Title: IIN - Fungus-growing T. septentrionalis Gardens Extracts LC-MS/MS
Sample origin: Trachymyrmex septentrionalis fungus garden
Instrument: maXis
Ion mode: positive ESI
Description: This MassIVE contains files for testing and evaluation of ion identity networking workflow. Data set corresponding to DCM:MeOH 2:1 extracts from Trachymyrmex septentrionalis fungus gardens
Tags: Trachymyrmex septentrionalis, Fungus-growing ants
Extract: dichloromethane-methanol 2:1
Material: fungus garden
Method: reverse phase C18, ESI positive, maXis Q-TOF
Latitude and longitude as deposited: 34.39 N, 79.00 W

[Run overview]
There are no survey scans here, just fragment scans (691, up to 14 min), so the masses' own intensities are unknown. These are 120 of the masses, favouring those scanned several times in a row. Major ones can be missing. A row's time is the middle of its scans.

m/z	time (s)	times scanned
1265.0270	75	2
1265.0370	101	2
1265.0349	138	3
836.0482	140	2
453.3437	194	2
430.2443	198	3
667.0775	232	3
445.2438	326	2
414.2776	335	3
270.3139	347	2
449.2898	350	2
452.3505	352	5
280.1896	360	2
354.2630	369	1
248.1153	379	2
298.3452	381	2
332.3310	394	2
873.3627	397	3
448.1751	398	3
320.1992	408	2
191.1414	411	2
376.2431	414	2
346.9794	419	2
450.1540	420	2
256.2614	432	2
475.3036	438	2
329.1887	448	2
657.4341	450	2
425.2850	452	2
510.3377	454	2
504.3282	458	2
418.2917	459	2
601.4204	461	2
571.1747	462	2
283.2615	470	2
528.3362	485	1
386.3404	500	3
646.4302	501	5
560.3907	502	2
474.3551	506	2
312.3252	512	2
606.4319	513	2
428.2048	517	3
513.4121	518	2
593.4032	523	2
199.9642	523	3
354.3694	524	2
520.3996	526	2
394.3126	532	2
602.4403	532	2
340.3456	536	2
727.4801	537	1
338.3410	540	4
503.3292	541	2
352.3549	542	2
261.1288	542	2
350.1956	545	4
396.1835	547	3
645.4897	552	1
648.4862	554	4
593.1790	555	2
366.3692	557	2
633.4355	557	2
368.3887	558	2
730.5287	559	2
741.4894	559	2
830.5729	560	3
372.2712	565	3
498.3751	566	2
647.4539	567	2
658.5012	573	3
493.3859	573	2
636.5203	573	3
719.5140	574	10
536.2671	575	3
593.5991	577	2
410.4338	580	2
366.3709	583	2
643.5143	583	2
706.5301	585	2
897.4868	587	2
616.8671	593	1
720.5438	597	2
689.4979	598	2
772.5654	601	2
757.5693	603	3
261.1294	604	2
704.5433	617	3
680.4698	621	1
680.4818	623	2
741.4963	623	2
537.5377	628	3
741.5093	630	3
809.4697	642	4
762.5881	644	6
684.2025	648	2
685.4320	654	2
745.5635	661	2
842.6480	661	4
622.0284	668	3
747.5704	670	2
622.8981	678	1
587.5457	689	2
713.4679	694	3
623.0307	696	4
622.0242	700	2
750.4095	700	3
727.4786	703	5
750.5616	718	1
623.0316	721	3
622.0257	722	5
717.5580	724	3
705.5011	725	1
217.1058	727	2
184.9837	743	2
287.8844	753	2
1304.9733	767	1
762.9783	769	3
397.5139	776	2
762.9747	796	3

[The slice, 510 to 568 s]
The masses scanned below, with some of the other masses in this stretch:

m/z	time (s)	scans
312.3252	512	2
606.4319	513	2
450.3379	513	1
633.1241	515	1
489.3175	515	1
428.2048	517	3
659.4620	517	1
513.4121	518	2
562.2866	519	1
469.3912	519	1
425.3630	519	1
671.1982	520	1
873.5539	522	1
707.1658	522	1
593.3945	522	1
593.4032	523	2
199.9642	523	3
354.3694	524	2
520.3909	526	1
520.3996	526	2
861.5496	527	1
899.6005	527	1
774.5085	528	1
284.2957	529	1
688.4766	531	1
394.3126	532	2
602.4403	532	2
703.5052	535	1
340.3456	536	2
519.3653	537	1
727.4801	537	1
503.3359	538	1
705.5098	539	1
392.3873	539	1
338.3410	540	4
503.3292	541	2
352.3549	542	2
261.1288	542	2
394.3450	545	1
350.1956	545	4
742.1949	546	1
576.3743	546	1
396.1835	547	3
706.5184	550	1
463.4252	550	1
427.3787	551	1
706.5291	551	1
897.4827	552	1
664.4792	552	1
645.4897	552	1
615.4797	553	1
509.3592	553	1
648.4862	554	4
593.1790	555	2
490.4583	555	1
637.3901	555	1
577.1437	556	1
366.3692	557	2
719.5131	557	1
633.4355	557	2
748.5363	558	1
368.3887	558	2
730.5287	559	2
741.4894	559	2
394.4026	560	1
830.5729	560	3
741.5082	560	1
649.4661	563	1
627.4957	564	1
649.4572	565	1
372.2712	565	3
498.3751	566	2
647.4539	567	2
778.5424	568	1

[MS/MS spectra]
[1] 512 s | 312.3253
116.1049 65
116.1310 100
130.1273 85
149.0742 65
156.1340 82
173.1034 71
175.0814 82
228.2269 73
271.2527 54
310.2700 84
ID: Tentative composition C20H42NO+. A better scan would help confirm this.

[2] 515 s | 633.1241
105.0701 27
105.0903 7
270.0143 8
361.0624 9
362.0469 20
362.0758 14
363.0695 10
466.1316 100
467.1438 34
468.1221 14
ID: Low-mass fragments fit 105.0903 C5H13O2+, 105.0701 C8H9+. Formula: undetermined. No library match.

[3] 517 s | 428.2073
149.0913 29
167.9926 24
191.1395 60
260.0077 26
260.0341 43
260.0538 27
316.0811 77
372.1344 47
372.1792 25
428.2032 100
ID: Composition C25H34NOS2+; not identified further. A better scan would help confirm this.

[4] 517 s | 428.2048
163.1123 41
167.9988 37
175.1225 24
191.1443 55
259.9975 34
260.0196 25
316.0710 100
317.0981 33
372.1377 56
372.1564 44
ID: Formula: undetermined. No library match.

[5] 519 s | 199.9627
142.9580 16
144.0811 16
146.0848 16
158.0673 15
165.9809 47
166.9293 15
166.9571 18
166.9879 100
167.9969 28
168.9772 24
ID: Likely inorganic or metal-containing ion. A better scan would help confirm this.

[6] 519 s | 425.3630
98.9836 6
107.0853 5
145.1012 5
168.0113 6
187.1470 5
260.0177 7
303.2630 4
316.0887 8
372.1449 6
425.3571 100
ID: Low-mass fragments fit 145.1012 C11H13+, 107.0853 C8H11+. Formula: undetermined. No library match.

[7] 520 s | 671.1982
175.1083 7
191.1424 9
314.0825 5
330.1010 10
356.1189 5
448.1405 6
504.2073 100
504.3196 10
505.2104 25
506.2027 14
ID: Formula: undetermined. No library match.

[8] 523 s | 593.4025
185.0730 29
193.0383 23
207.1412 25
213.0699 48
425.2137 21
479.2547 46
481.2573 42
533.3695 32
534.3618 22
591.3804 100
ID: Composition C32H58NaO8+; not identified further. A better scan would help confirm this.

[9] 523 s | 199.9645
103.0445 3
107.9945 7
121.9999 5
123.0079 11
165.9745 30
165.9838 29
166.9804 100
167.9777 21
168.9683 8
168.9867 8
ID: Composition C7H6NS3+; not identified further. A better scan would help confirm this. Some main peaks are unassigned, so the spectrum may be mixed.

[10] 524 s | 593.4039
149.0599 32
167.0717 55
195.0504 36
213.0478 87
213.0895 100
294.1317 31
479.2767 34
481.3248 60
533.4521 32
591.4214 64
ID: Composition C32H58NaO8+; not identified further. A better scan would help confirm this.

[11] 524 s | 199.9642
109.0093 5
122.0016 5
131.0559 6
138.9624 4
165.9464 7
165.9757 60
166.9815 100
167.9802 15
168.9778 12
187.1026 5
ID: Tentative composition C7H6NS3+. A better scan would help confirm this. Some main peaks are unassigned, so the spectrum may be mixed.

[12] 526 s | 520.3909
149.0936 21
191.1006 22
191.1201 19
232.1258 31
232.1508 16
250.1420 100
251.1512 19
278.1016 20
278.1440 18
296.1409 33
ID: Formula: undetermined. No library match.

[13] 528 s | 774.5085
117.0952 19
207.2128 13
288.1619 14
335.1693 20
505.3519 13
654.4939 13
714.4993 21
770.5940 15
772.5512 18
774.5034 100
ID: Tentative composition C44H73NO8P+. A better scan would help confirm this.

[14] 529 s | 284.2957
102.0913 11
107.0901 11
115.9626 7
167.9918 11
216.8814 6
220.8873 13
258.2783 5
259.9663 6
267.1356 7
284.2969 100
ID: Tentative composition C18H38NO+.

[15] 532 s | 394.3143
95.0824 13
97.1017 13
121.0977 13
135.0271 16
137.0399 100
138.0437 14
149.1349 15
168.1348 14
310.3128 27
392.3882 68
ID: Low-mass fragments fit 97.1017 C7H13+. Formula: undetermined. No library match.

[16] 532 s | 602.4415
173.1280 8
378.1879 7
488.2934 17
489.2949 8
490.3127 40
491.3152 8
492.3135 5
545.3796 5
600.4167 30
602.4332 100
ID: Tentative composition C34H61NNaO6+. A better scan would help confirm this.

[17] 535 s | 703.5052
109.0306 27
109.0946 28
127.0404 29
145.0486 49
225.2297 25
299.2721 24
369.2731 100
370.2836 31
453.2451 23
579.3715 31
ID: Formula: undetermined. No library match.

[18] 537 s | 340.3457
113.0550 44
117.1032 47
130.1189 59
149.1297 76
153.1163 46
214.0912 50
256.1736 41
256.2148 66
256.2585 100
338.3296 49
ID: Low-mass fragments fit 117.1032 C5H13N2O+. Formula: undetermined. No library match.

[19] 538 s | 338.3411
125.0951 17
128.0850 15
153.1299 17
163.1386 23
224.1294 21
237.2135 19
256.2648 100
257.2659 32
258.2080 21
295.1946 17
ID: Tentative composition C22H44NO+. Some main peaks are unassigned, so the spectrum may be mixed.

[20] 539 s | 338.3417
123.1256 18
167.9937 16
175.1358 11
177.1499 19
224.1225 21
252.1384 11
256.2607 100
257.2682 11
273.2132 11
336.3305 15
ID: Tentative composition C22H44NO+. Some main peaks are unassigned, so the spectrum may be mixed.

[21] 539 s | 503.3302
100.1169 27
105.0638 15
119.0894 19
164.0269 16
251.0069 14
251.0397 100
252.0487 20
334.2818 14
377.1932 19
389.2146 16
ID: Tentative composition C30H48O4P+. A better scan would help confirm this. Some main peaks are unassigned, so the spectrum may be mixed.

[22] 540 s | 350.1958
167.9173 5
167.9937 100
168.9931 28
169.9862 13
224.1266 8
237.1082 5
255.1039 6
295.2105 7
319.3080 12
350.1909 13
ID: Tentative composition C20H32NS2+. A better scan would help confirm this.
Peak assignments: 167.9937 = C7H6NS2+

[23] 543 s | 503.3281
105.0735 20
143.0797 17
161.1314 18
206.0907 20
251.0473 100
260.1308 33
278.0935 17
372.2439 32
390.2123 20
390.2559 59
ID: Tentative composition C30H48O4P+. A better scan would help confirm this.

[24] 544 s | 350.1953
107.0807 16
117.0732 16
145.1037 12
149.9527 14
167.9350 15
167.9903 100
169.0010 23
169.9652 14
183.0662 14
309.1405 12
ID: Tentative composition C20H32NS2+. A better scan would help confirm this.

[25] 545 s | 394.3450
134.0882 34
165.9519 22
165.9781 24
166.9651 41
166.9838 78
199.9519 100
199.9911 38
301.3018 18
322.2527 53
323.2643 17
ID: Tentative composition C28H44N+. A better scan would help confirm this. Some main peaks are unassigned, so the spectrum may be mixed.

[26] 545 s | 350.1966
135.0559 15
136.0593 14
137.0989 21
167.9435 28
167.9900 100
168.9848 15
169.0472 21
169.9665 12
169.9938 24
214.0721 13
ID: Tentative composition C20H32NS2+. A better scan would help confirm this.

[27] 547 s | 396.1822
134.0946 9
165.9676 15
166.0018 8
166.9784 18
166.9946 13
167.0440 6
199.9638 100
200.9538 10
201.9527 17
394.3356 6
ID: Tentative composition C21H34NS3+. A better scan would help confirm this.

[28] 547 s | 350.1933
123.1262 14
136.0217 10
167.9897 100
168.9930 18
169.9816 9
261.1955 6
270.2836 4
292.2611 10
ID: Tentative composition C20H32NS2+. A better scan would help confirm this.

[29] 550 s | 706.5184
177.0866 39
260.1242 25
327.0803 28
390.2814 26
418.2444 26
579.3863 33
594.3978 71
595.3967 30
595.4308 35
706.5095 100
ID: Formula: undetermined. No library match.

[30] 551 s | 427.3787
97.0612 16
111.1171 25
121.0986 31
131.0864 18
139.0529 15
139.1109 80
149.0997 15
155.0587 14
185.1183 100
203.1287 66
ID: Ion C26H51O4+, likely [M+H]+ of C26H50O4; structure open. A better scan would help confirm this.
Peak assignments: 111.1171 = C8H15+ | 131.0864 = C10H11+ | 139.1109 = C9H15O+ | 185.1183 = C10H17O3+ | 203.1287 = C10H19O4+
Candidates for C26H50O4 [M+H]+, with the chance of each: Dioctyl sebacate, CCCCCCCCOC(=O)CCCCCCCCC(=O)OCCCCCCCC: 23% | bis (2ethylhexyl) sebacate, CCCCC(CC)COC(=O)CCCCCCCCC(=O)OCC(CC)CCCC: 4% | 10-hexadecoxy-10-oxodecanoic acid, CCCCCCCCCCCCCCCCOC(=O)CCCCCCCCC(=O)O: 4% | dioctan-2-yl decanedioate, CCCCCCC(C)OC(=O)CCCCCCCCC(=O)OC(C)CCCCCC: 3% | something else: 66%

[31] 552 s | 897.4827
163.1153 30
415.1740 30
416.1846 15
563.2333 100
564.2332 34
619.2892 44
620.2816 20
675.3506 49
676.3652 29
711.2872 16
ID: Tentative composition C53H69O12+.
Peak assignments: 415.1740 = C23H27O7+ | 619.2892 = C36H43O9+ | 675.3506 = C40H51O9+
Candidates for C53H68O12 [M+H]+, with the chance of each: CC(C)(C)c1cc(CCC(=O)OCC(COC(=O)CCc2ccc(O)cc2)(COC(=O)CCc2ccc(O)cc2)COC(=O)CCc2cc(C(C)(C)C)c(O)c(C(C)(C)C)c2)ccc1O (in silico): 14% | something else: 86%

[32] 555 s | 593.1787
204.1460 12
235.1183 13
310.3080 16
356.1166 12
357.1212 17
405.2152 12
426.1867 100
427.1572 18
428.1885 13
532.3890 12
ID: Formula: undetermined. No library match.

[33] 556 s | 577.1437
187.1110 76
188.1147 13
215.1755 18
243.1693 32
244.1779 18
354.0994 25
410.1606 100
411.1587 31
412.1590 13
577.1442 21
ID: Formula: undetermined. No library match.

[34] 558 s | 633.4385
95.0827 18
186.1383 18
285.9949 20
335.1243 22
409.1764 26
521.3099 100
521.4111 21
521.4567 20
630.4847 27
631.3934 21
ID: Formula: undetermined. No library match.

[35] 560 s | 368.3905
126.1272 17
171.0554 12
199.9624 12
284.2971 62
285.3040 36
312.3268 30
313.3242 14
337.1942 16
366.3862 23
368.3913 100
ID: Tentative composition C24H50NO+. A better scan would help confirm this.

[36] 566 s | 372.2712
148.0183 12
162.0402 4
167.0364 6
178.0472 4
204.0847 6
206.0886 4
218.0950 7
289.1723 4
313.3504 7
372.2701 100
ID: Composition C24H38NS+; not identified further. A better scan would help confirm this.

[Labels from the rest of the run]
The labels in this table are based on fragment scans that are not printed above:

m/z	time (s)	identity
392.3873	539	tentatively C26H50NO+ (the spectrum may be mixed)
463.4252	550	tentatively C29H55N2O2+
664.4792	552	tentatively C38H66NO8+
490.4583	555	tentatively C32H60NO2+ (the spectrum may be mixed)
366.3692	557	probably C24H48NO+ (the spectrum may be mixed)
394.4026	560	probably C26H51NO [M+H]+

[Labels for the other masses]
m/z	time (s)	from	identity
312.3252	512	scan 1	tentatively C20H42NO+
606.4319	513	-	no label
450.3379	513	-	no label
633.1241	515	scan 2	no label
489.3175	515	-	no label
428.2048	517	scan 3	probably C25H34NOS2+
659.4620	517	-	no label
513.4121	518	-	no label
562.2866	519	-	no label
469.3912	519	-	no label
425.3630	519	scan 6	no label
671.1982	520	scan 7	no label
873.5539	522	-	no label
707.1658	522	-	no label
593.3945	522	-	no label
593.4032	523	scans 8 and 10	probably C32H58NaO8+
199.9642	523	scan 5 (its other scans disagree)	probably an inorganic or metal-containing ion
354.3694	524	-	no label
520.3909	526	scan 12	no label
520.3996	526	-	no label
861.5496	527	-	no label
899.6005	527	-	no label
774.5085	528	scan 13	tentatively C44H73NO8P+
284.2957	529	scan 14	tentatively C18H38NO+
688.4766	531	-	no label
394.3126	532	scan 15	no label
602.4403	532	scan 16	tentatively C34H61NNaO6+
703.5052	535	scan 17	no label
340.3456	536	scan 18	no label
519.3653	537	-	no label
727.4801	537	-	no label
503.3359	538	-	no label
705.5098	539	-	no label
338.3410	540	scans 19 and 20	tentatively C22H44NO+ (the spectrum may be mixed)
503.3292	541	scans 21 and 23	tentatively C30H48O4P+ (the spectrum may be mixed)
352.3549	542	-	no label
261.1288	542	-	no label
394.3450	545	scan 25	tentatively C28H44N+ (the spectrum may be mixed)
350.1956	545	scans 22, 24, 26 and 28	tentatively C20H32NS2+
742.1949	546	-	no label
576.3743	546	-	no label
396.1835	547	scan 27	tentatively C21H34NS3+
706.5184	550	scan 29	no label
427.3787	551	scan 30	probably C26H50O4 [M+H]+
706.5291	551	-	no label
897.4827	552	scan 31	tentatively C53H69O12+
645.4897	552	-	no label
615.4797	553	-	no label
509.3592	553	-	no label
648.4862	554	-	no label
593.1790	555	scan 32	no label
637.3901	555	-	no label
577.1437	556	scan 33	no label
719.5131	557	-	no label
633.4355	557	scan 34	no label
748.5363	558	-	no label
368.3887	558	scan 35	tentatively C24H50NO+
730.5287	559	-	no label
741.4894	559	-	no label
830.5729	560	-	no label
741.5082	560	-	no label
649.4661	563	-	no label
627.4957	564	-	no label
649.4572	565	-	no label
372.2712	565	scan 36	probably C24H38NS+
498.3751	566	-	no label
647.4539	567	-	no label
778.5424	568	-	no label